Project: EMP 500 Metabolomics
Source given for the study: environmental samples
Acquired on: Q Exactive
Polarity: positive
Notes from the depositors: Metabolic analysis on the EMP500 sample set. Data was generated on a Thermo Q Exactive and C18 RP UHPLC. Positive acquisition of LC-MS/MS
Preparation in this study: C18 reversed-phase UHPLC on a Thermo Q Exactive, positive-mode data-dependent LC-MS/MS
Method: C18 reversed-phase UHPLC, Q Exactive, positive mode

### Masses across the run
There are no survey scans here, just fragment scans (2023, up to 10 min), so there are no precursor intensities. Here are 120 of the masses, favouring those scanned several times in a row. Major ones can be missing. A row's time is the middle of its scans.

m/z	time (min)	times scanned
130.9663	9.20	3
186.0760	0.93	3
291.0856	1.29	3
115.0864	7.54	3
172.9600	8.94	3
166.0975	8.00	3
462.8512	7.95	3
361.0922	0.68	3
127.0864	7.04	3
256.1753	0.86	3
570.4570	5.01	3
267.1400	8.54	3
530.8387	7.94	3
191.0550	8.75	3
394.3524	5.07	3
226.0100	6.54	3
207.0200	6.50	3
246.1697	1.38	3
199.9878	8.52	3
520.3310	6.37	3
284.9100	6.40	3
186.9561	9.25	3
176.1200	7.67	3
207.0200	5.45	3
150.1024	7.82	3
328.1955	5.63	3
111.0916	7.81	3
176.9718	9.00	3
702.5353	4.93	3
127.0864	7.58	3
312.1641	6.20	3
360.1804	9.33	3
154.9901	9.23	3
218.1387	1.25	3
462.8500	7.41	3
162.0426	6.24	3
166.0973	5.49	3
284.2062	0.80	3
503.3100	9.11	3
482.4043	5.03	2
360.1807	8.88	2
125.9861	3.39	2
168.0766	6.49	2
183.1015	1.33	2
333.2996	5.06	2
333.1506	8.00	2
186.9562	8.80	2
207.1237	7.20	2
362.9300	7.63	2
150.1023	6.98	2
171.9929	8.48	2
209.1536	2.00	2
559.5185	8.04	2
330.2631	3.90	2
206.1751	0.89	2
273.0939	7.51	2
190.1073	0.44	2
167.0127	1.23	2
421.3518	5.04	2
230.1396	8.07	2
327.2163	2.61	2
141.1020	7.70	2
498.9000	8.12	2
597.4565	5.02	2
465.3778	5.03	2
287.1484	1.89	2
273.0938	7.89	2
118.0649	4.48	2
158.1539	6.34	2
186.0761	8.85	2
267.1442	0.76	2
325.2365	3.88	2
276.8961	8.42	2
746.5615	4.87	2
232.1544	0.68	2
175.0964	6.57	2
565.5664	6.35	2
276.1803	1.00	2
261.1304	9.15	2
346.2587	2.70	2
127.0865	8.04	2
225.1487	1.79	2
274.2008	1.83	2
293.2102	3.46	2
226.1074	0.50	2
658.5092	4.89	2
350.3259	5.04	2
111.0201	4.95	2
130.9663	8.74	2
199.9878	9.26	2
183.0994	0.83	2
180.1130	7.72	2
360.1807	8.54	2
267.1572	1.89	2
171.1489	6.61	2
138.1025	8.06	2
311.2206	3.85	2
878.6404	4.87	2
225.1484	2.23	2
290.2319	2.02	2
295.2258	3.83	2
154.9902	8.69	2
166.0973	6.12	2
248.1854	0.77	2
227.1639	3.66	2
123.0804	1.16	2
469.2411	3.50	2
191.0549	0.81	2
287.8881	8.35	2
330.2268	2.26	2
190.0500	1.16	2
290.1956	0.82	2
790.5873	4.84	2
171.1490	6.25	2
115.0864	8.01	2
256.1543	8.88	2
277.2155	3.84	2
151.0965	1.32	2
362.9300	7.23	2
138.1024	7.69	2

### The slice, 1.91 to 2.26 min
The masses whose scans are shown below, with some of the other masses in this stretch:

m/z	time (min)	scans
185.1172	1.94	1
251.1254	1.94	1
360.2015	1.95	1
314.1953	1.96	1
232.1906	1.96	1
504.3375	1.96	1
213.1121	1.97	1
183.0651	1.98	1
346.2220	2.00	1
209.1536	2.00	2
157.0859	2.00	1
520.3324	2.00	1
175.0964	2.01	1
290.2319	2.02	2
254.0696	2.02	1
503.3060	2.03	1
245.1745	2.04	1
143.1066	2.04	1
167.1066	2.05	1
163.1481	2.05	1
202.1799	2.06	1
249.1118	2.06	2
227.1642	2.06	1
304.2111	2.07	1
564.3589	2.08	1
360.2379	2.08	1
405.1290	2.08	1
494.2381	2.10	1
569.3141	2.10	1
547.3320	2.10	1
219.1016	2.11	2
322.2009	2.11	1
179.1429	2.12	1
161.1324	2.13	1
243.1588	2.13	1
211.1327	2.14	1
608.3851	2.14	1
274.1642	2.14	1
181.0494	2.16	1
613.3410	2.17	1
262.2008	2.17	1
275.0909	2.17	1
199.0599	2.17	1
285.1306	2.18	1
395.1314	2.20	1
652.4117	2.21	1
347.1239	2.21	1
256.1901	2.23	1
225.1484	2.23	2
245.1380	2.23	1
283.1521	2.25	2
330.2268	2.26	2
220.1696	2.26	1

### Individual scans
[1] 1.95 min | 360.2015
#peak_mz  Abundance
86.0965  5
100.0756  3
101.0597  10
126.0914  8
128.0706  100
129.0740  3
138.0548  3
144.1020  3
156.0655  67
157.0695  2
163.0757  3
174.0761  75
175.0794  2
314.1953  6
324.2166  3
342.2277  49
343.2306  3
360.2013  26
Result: C17H30NO7+; most likely C17H29NO7 as [M+H]+. No structure assigned. Confidence 0.89.
Peak assignments:
  360.2013 C17H30NO7+ (precursor)
  314.1953 C16H28NO5+ (CH2O2 lost)
  174.0761 C7H12NO4+
  156.0655 C7H10NO3+
  128.0706 C6H10NO2+
  126.0914 C7H12NO+
  101.0597 C5H9O2+
  86.0965 C5H12N+

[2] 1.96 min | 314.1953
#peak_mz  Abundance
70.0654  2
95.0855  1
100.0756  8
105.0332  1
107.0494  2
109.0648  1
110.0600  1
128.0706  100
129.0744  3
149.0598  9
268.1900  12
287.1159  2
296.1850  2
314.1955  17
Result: Ion formula C16H28NO5+; adduct and structure open. Confidence 0.99.
Peak assignments:
  314.1955 C16H28NO5+ (precursor)
  268.1900 C15H26NO3+ (CH2O2 lost)
  149.0598 C9H9O2+
  128.0706 C6H10NO2+
  100.0756 C5H10NO+

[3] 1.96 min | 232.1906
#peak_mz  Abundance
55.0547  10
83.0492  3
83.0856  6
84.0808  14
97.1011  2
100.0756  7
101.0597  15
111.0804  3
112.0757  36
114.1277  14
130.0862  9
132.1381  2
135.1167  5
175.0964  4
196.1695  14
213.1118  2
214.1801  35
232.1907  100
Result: C12H26NO3+; most likely C12H25NO3 as [M+H]+. No structure assigned. Confidence 0.97.
Peak assignments:
  232.1907 C12H26NO3+ (precursor)
  214.1801 C12H24NO2+ (H2O lost)
  196.1695 C12H22NO+ (2 H2O lost)
  135.1167 C10H15+
  132.1381 C7H18NO+
  130.0862 C6H12NO2+
  114.1277 C7H16N+
  112.0757 C6H10NO+
  111.0804 C7H11O+
  101.0597 C5H9O2+
  100.0756 C5H10NO+
  97.1011 C7H13+
  84.0808 C5H10N+
  83.0856 C6H11+
  83.0492 C5H7O+
  55.0547 C4H7+

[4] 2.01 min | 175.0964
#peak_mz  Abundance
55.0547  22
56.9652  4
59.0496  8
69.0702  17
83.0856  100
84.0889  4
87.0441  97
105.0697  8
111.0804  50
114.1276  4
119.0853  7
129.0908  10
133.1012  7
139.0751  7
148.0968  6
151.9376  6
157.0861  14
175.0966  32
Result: Level 3: C8H14O4 | [M+H]+ | Suberic acid or isomer | O=C(O)CCCCCCC(=O)O.
Peak assignments:
  175.0966 C8H15O4+ (precursor)
  157.0861 C8H13O3+ (H2O lost)
  139.0751 C8H11O2+ (2 H2O lost)
  129.0908 C7H13O2+ (CH2O2 lost)
  111.0804 C7H11O+ (CH2O2 + H2O lost)
  87.0441 C4H7O2+ (C4H8O2 lost)
  83.0856 C6H11+ (C2H4O4 lost)
  69.0702 C5H9+
  59.0496 C3H7O+
  55.0547 C4H7+

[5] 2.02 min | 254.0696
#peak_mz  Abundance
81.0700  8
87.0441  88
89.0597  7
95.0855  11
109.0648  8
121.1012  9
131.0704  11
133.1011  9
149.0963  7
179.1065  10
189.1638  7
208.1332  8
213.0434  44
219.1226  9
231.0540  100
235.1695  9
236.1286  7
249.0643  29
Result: Small ions: 149.0963 C10H13O+, 131.0704 C6H11O3+, 121.1012 C9H13+, 109.0648 C7H9O+, 95.0855 C7H11+, 89.0597 C4H9O2+, 87.0441 C4H7O2+, 81.0700 C6H9+.

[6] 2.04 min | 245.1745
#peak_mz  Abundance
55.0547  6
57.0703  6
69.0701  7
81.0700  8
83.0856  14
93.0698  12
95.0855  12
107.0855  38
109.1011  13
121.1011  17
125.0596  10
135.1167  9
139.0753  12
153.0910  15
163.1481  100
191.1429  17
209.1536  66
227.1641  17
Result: C13H25O4+; most likely C13H24O4 as [M+H]+. No structure assigned. Confidence 0.99.
Peak assignments:
  227.1641 C13H23O3+ (H2O lost)
  209.1536 C13H21O2+ (2 H2O lost)
  191.1429 C13H19O+ (3 H2O lost)
  163.1481 C12H19+
  135.1167 C10H15+
  125.0596 C7H9O2+
  121.1011 C9H13+
  109.1011 C8H13+
  107.0855 C8H11+
  95.0855 C7H11+
  93.0698 C7H9+
  83.0856 C6H11+
  81.0700 C6H9+
  69.0701 C5H9+
  57.0703 C4H9+
  55.0547 C4H7+

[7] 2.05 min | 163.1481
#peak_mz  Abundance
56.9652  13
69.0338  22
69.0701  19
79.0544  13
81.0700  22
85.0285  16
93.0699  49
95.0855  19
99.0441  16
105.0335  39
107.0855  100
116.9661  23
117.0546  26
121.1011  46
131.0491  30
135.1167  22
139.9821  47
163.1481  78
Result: Ion formula C12H19+; adduct and structure open. Confidence 0.96.
Peak assignments:
  163.1481 C12H19+ (precursor)
  135.1167 C10H15+ (C2H4 lost)
  121.1011 C9H13+ (C3H6 lost)
  107.0855 C8H11+ (C4H8 lost)
  95.0855 C7H11+ (C5H8 lost)
  93.0699 C7H9+ (C5H10 lost)
  81.0700 C6H9+ (C6H10 lost)
  79.0544 C6H7+ (C6H12 lost)
  69.0701 C5H9+ (C7H10 lost)

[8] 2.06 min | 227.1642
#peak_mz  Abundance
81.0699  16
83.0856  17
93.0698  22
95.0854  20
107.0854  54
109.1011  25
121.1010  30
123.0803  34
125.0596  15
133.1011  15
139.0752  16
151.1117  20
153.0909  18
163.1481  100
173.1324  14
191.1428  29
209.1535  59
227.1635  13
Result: Comes out with scan 6, and together they fit one molecule, C13H24O4, as [M+H]+ there and [M+H-H2O]+ here. The ion is then C13H23O3+.
Peak assignments:
  227.1635 C13H23O3+ (precursor)
  209.1535 C13H21O2+ (H2O lost)
  191.1428 C13H19O+ (2 H2O lost)
  173.1324 C13H17+ (3 H2O lost)
  163.1481 C12H19+ (CH2O2 + H2O lost)
  153.0909 C9H13O2+ (C4H10O lost)
  151.1117 C10H15O+ (C3H8O2 lost)
  139.0752 C8H11O2+ (C5H12O lost)
  133.1011 C10H13+
  125.0596 C7H9O2+
  123.0803 C8H11O+
  121.1010 C9H13+
  109.1011 C8H13+
  107.0854 C8H11+
  95.0854 C7H11+
  93.0698 C7H9+
  83.0856 C6H11+
  81.0699 C6H9+

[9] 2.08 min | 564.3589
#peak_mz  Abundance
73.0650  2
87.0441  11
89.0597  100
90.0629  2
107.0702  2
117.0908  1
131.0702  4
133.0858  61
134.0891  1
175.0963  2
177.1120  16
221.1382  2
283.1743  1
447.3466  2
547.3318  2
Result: Level 2: dodecaethylene glycol | C24H50O13 | [M+NH4]+ | OCCOCCOCCOCCOCCOCCOCCOCCOCCOCCOCCOCCO Isomers are not excluded.
Peak assignments:
  547.3318 C24H51O13+ (NH3 lost)
  221.1382 C10H21O5+ from *CCOCCOCCOCCOCCO
  177.1120 C8H17O4+ from *CCOCCOCCOCCO
  175.0963 C8H15O4+
  133.0858 C6H13O3+ from *CCOCCOCCO
  131.0702 C6H11O3+
  117.0908 C6H13O2+
  89.0597 C4H9O2+ from *CCOCCO
  87.0441 C4H7O2+
  73.0650 C4H9O+

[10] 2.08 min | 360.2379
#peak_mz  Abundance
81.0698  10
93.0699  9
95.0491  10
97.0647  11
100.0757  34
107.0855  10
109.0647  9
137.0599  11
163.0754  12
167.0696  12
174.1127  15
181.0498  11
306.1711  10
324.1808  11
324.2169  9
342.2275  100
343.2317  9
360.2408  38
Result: C18H34NO6+; most likely C18H33NO6 as [M+H]+. No structure assigned. Confidence 0.80.
Chance of each structure for C18H33NO6 [M+H]+:
  OCC1NC(C(O)CCCCC2CCCC3(CCCO3)O2)C(O)C1O 0.38
  OCC1NC(C(O)CCCC2CCCC3(CCCCO3)O2)C(O)C1O 0.10
  O=C(CCCCO)CCCCC(O)C1CCC2C(O)C(O)C(CO)N12 0.04
  none of these 0.48
Peak assignments:
  360.2408 C18H34NO6+ (precursor)
  342.2275 C18H32NO5+ (H2O lost)
  324.2169 C18H30NO4+ (2 H2O lost)
  181.0498 C9H9O4+
  174.1127 C8H16NO3+
  167.0696 C9H11O3+
  163.0754 C10H11O2+
  137.0599 C8H9O2+
  109.0647 C7H9O+
  107.0855 C8H11+
  100.0757 C5H10NO+
  97.0647 C6H9O+
  95.0491 C6H7O+
  93.0699 C7H9+
  81.0698 C6H9+

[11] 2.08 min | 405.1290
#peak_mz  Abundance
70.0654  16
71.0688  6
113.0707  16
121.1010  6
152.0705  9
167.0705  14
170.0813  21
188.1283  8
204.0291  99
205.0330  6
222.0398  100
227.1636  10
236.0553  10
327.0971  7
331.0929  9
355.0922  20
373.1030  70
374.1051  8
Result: Losses from the precursor: CH4O to 373.1030. Formula candidates: C19H21N2O8+, score 0.89. If right, neutral C19H20N2O8, [M+H]+. Under C19H21N2O8+: fragment formulas: 373.1030 C18H17N2O7+, 355.0922 C18H15N2O6+, 331.0929 C16H15N2O6+, 327.0971 C17H15N2O5+, 236.0553 C11H10NO5+, 222.0398 C10H8NO5+, 204.0291 C10H6NO4+, 170.0813 C8H12NO3+, 167.0705 C9H11O3+, 152.0705 C8H10NO2+, 121.1010 C9H13+, 113.0707 C5H9N2O+, 70.0654 C4H8N+.

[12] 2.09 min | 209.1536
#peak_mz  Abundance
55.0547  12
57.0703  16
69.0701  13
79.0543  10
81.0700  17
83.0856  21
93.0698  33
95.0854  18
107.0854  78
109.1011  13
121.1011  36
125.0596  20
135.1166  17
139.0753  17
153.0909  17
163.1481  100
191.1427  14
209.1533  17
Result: Appears at about the same time as scan 6, and together they fit one molecule, C13H24O4, as [M+H]+ there and [M+H-2H2O]+ here. So this ion is probably C13H21O2+.
Peak assignments:
  209.1533 C13H21O2+ (precursor)
  191.1427 C13H19O+ (H2O lost)
  163.1481 C12H19+ (CH2O2 lost)
  153.0909 C9H13O2+ (C4H8 lost)
  139.0753 C8H11O2+ (C5H10 lost)
  135.1166 C10H15+ (C3H6O2 lost)
  125.0596 C7H9O2+ (C6H12 lost)
  121.1011 C9H13+ (C4H8O2 lost)
  109.1011 C8H13+
  107.0854 C8H11+
  95.0854 C7H11+
  93.0698 C7H9+
  83.0856 C6H11+
  81.0700 C6H9+
  79.0543 C6H7+
  69.0701 C5H9+
  57.0703 C4H9+
  55.0547 C4H7+

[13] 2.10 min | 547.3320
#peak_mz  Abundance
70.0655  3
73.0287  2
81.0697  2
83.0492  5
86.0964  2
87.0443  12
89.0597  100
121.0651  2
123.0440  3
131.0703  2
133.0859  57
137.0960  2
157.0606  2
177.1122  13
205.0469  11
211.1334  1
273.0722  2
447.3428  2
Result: Comes out with scan 9, and together they fit one molecule, C24H50O13, as [M+NH4]+ there and [M+H]+ here. [M+H]+ of C24H50O13, probably dodecaethylene glycol, OCCOCCOCCOCCOCCOCCOCCOCCOCCOCCOCCOCCO. Confidence 0.81.
Chance of each structure for C24H50O13 [M+H]+:
  dodecaethylene glycol, OCCOCCOCCOCCOCCOCCOCCOCCOCCOCCOCCOCCO 0.81
  none of these 0.19
Peak assignments:
  177.1122 C8H17O4+ from *CCOCCOCCOCCO
  133.0859 C6H13O3+ from *CCOCCOCCO
  89.0597 C4H9O2+ from *CCOCCO
  87.0443 C4H7O2+
  83.0492 C5H7O+

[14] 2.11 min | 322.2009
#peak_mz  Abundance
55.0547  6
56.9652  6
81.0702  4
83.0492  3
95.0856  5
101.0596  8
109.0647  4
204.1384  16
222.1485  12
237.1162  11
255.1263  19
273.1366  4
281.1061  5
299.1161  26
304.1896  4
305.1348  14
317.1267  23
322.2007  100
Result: Tentative composition C18H28NO4+.

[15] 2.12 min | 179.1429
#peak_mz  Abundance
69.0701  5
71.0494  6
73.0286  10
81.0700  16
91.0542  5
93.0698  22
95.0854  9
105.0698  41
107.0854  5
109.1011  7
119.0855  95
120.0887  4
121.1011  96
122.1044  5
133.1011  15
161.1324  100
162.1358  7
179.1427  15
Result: Ion formula C12H19O+; adduct and structure open. Confidence 1.00.
Peak assignments:
  179.1427 C12H19O+ (precursor)
  161.1324 C12H17+ (H2O lost)
  133.1011 C10H13+ (C2H6O lost)
  121.1011 C9H13+ (C3H6O lost)
  119.0855 C9H11+ (C3H8O lost)
  109.1011 C8H13+ (C4H6O lost)
  107.0854 C8H11+ (C4H8O lost)
  105.0698 C8H9+ (C4H10O lost)
  95.0854 C7H11+ (C5H8O lost)
  93.0698 C7H9+ (C5H10O lost)
  91.0542 C7H7+ (C5H12O lost)
  81.0700 C6H9+ (C6H10O lost)
  71.0494 C4H7O+
  69.0701 C5H9+

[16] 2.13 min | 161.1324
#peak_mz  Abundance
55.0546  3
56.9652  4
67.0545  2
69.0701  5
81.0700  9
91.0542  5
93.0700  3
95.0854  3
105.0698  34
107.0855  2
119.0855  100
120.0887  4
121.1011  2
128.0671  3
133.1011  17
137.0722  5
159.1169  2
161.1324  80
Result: Ion formula C12H17+; adduct and structure open. Confidence 0.99.
Peak assignments:
  161.1324 C12H17+ (precursor)
  133.1011 C10H13+ (C2H4 lost)
  119.0855 C9H11+ (C3H6 lost)
  105.0698 C8H9+ (C4H8 lost)
  91.0542 C7H7+ (C5H10 lost)
  81.0700 C6H9+ (C6H8 lost)
  69.0701 C5H9+ (C7H8 lost)

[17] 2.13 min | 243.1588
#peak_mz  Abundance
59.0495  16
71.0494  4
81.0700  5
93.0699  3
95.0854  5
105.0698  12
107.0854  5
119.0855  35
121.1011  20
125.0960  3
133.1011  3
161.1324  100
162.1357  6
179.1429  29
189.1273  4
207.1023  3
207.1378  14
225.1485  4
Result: Level 3: related to the [M+H]+ ion of Dodecanedioic acid, O=C(O)CCCCCCCCCCC(=O)O, with +C (+12.0000 Da). Formula C13H22O4, [M+H]+. The link is tentative.
Peak assignments:
  225.1485 C13H21O3+ (H2O lost)
  207.1378 C13H19O2+ (2 H2O lost)
  189.1273 C13H17O+ (3 H2O lost)
  179.1429 C12H19O+ (CH2O2 + H2O lost)
  161.1324 C12H17+
  133.1011 C10H13+
  125.0960 C8H13O+
  121.1011 C9H13+
  119.0855 C9H11+
  107.0854 C8H11+
  105.0698 C8H9+
  95.0854 C7H11+
  93.0699 C7H9+
  81.0700 C6H9+
  71.0494 C4H7O+

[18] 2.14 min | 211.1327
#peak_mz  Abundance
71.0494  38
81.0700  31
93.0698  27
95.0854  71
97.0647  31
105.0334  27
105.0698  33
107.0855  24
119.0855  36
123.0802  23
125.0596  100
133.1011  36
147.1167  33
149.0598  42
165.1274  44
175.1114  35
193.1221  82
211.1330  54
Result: Ion formula C12H19O3+; adduct and structure open. Confidence 1.00.
Peak assignments:
  211.1330 C12H19O3+ (precursor)
  193.1221 C12H17O2+ (H2O lost)
  175.1114 C12H15O+ (2 H2O lost)
  165.1274 C11H17O+ (CH2O2 lost)
  149.0598 C9H9O2+
  147.1167 C11H15+ (CH2O2 + H2O lost)
  133.1011 C10H13+ (C2H6O3 lost)
  125.0596 C7H9O2+ (C5H10O lost)
  123.0802 C8H11O+ (C4H8O2 lost)
  119.0855 C9H11+ (C3H8O3 lost)
  107.0855 C8H11+
  105.0698 C8H9+
  105.0334 C7H5O+
  97.0647 C6H9O+
  95.0854 C7H11+
  93.0698 C7H9+
  81.0700 C6H9+
  71.0494 C4H7O+

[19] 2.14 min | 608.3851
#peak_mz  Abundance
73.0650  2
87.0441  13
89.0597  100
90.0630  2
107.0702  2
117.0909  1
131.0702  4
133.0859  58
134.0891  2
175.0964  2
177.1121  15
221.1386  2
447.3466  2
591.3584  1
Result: Tentative: HO-PEG13-OH (C26H54O14, [M+NH4]+), OCCOCCOCCOCCOCCOCCOCCOCCOCCOCCOCCOCCOCCO, or a close isomer.
Peak assignments:
  221.1386 C10H21O5+
  177.1121 C8H17O4+
  133.0859 C6H13O3+
  117.0909 C6H13O2+
  89.0597 C4H9O2+
  87.0441 C4H7O2+
  73.0650 C4H9O+

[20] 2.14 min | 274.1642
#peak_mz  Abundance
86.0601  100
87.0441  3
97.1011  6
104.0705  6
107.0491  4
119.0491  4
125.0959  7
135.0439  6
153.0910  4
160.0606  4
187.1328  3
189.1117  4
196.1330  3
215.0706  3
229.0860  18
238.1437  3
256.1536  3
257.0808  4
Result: C13H24NO5+; most likely C13H23NO5 as [M+H]+. No structure assigned. Confidence 0.96.
Chance of each structure for C13H23NO5 [M+H]+:
  9-(3-carboxypropylamino)-9-oxononanoic acid, O=C(O)CCCCCCCC(=O)NCCCC(=O)O (in silico) 0.22
  none of these 0.78
Peak assignments:
  160.0606 C6H10NO4+
  135.0439 C8H7O2+
  125.0959 C8H13O+
  104.0705 C4H10NO2+
  97.1011 C7H13+
  86.0601 C4H8NO+

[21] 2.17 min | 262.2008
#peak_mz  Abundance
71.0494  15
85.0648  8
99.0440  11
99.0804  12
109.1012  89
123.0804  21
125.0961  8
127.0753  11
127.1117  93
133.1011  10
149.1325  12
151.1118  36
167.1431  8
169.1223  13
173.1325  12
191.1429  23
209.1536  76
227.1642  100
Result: C13H28NO4+; most likely C13H24O4 as [M+NH4]+. No structure assigned. Confidence 0.99.
Chance of each structure for C13H24O4 [M+NH4]+:
  CC(=O)CCC(O)C1(C)CCC(C(C)(C)O)O1 0.11
  none of these 0.89
Peak assignments:
  227.1642 C13H23O3+ (H2O + NH3 lost)
  209.1536 C13H21O2+ (2 H2O + NH3 lost)
  191.1429 C13H19O+
  173.1325 C13H17+
  169.1223 C10H17O2+
  167.1431 C11H19O+
  151.1118 C10H15O+
  149.1325 C11H17+
  133.1011 C10H13+
  127.1117 C8H15O+
  127.0753 C7H11O2+
  125.0961 C8H13O+
  123.0804 C8H11O+
  109.1012 C8H13+
  99.0804 C6H11O+
  99.0440 C5H7O2+
  85.0648 C5H9O+
  71.0494 C4H7O+

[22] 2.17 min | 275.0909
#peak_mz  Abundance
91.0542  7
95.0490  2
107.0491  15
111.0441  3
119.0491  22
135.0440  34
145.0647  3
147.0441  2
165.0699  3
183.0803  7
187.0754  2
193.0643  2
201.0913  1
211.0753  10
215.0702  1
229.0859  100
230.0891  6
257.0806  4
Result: C15H15O5+; most likely C15H14O5 as [M+H]+. No structure assigned. Confidence 0.98.
Peak assignments:
  257.0806 C15H13O4+ (H2O lost)
  229.0859 C14H13O3+ (CH2O2 lost)
  211.0753 C14H11O2+ (CH2O2 + H2O lost)
  183.0803 C13H11O+ (C2H4O4 lost)
  135.0440 C8H7O2+
  119.0491 C8H7O+
  107.0491 C7H7O+
  91.0542 C7H7+

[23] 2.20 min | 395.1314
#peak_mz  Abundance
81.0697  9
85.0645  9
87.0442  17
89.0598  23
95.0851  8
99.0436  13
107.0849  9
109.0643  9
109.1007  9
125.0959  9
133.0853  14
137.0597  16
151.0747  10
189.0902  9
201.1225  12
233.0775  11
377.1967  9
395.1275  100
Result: Losses from the precursor: C6H10O5 to 233.0775. Small ions: 109.1007 C8H13+, 107.0849 C8H11+, 95.0851 C7H11+, 89.0598 C4H9O2+, 87.0442 C4H7O2+, 81.0697 C6H9+.

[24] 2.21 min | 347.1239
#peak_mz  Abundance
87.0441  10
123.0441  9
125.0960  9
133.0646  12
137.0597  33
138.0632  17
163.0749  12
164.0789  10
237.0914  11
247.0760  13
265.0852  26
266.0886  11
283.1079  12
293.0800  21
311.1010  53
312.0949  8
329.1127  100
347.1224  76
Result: Tentative composition C17H19N2O6+. Confidence 0.83.
Peak assignments:
  347.1224 C17H19N2O6+ (precursor)
  329.1127 C17H17N2O5+ (H2O lost)
  311.1010 C17H15N2O4+ (2 H2O lost)
  283.1079 C16H15N2O3+ (CH2O2 + H2O lost)
  237.0914 C16H13O2+
  163.0749 C10H11O2+
  137.0597 C8H9O2+
  133.0646 C9H9O+
  125.0960 C8H13O+
  123.0441 C7H7O2+
  87.0441 C4H7O2+

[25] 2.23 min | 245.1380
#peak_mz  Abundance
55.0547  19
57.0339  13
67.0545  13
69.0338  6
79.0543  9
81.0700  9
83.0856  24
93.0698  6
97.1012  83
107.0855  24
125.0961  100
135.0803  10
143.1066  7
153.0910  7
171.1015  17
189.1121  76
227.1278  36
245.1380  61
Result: Ion formula C12H21O5+; adduct and structure open. Confidence 1.00.
Peak assignments:
  245.1380 C12H21O5+ (precursor)
  227.1278 C12H19O4+ (H2O lost)
  189.1121 C9H17O4+ (C3H4O lost)
  171.1015 C9H15O3+ (C3H6O2 lost)
  153.0910 C9H13O2+ (C3H8O3 lost)
  143.1066 C8H15O2+
  135.0803 C9H11O+
  125.0961 C8H13O+
  107.0855 C8H11+
  97.1012 C7H13+
  93.0698 C7H9+
  83.0856 C6H11+
  81.0700 C6H9+
  79.0543 C6H7+
  69.0338 C4H5O+
  67.0545 C5H7+
  57.0339 C3H5O+
  55.0547 C4H7+

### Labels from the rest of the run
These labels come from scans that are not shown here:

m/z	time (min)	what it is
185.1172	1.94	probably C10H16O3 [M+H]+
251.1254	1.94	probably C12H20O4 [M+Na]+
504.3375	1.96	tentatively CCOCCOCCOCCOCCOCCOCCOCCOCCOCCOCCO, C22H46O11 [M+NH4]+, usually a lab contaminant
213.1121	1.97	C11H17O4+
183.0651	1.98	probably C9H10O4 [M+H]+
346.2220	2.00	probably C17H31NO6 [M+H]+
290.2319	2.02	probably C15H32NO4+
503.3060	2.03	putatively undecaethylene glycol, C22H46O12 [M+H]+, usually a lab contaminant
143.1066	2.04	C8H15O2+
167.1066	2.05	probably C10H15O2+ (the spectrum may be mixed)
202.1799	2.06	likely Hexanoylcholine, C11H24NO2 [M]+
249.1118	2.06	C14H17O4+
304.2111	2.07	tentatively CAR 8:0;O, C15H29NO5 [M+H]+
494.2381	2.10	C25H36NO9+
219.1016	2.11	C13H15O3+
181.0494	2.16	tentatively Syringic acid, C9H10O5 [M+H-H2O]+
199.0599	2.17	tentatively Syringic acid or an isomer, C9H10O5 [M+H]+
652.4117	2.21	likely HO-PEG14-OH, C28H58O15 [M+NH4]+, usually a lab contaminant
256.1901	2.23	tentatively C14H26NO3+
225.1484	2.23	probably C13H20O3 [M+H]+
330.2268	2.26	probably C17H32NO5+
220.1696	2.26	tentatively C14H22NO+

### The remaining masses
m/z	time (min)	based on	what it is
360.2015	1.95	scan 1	probably C17H29NO7 [M+H]+
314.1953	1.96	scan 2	C16H28NO5+
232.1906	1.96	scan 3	probably C12H25NO3 [M+H]+
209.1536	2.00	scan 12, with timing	probably [M+H-2H2O]+ of the molecule that gives 245.1745 (C13H24O4)
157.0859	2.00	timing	probably [M+H-H2O]+ of the molecule that gives 175.0964 (tentatively Suberic acid or an isomer)
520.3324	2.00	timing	probably [M+NH4]+ of the molecule that gives 503.3060 (putatively undecaethylene glycol), usually a lab contaminant
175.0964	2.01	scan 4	tentatively Suberic acid or an isomer, C8H14O4 [M+H]+
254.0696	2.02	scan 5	not assigned
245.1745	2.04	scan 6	probably C13H24O4 [M+H]+
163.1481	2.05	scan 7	C12H19+
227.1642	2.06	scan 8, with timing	probably [M+H-H2O]+ of the molecule that gives 245.1745 (C13H24O4)
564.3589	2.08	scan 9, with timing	probably [M+NH4]+ of the molecule that gives 547.3320 (likely dodecaethylene glycol), usually a lab contaminant
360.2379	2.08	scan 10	probably C18H33NO6 [M+H]+
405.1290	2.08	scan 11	not assigned
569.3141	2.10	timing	probably [M+Na]+ of the molecule that gives 547.3320 (likely dodecaethylene glycol), usually a lab contaminant
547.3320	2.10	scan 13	likely dodecaethylene glycol, C24H50O13 [M+H]+, usually a lab contaminant
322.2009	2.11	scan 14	tentatively C18H28NO4+
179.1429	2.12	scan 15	C12H19O+
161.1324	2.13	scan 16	C12H17+
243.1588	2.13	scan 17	probably C13H22O4 [M+H]+
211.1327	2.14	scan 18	C12H19O3+
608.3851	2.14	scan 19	tentatively HO-PEG13-OH or an isomer, C26H54O14 [M+NH4]+, usually a lab contaminant
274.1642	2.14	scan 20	probably C13H23NO5 [M+H]+
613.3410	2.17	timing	probably [M+Na]+ of the molecule that gives 608.3851 (tentatively HO-PEG13-OH or an isomer), usually a lab contaminant
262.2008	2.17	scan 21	probably C13H24O4 [M+NH4]+
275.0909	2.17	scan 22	probably C15H14O5 [M+H]+
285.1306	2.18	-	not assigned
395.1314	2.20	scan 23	not assigned
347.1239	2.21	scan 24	tentatively C17H19N2O6+
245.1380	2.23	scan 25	C12H21O5+
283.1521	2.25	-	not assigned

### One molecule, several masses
- At 2.01 min, 2 masses probably come from one molecule, tentatively Suberic acid or an isomer (C8H14O4): 175.0964 [M+H]+ and 157.0859 [M+H-H2O]+.
- At 2.03 min, 2 masses probably come from one molecule, putatively undecaethylene glycol (C22H46O12), usually a lab contaminant: 503.3060 [M+H]+ and 520.3324 [M+NH4]+.
- At 2.04 min, 3 masses probably come from one molecule, C13H24O4: 245.1745 [M+H]+, 227.1642 [M+H-H2O]+ and 209.1536 [M+H-2H2O]+.
- At 2.10 min, 3 masses probably come from one molecule, likely dodecaethylene glycol (C24H50O13), usually a lab contaminant: 547.3320 [M+H]+, 569.3141 [M+Na]+ and 564.3589 [M+NH4]+.
- At 2.14 min, 2 masses probably come from one molecule, tentatively HO-PEG13-OH or an isomer (C26H54O14), usually a lab contaminant: 608.3851 [M+NH4]+ and 613.3410 [M+Na]+.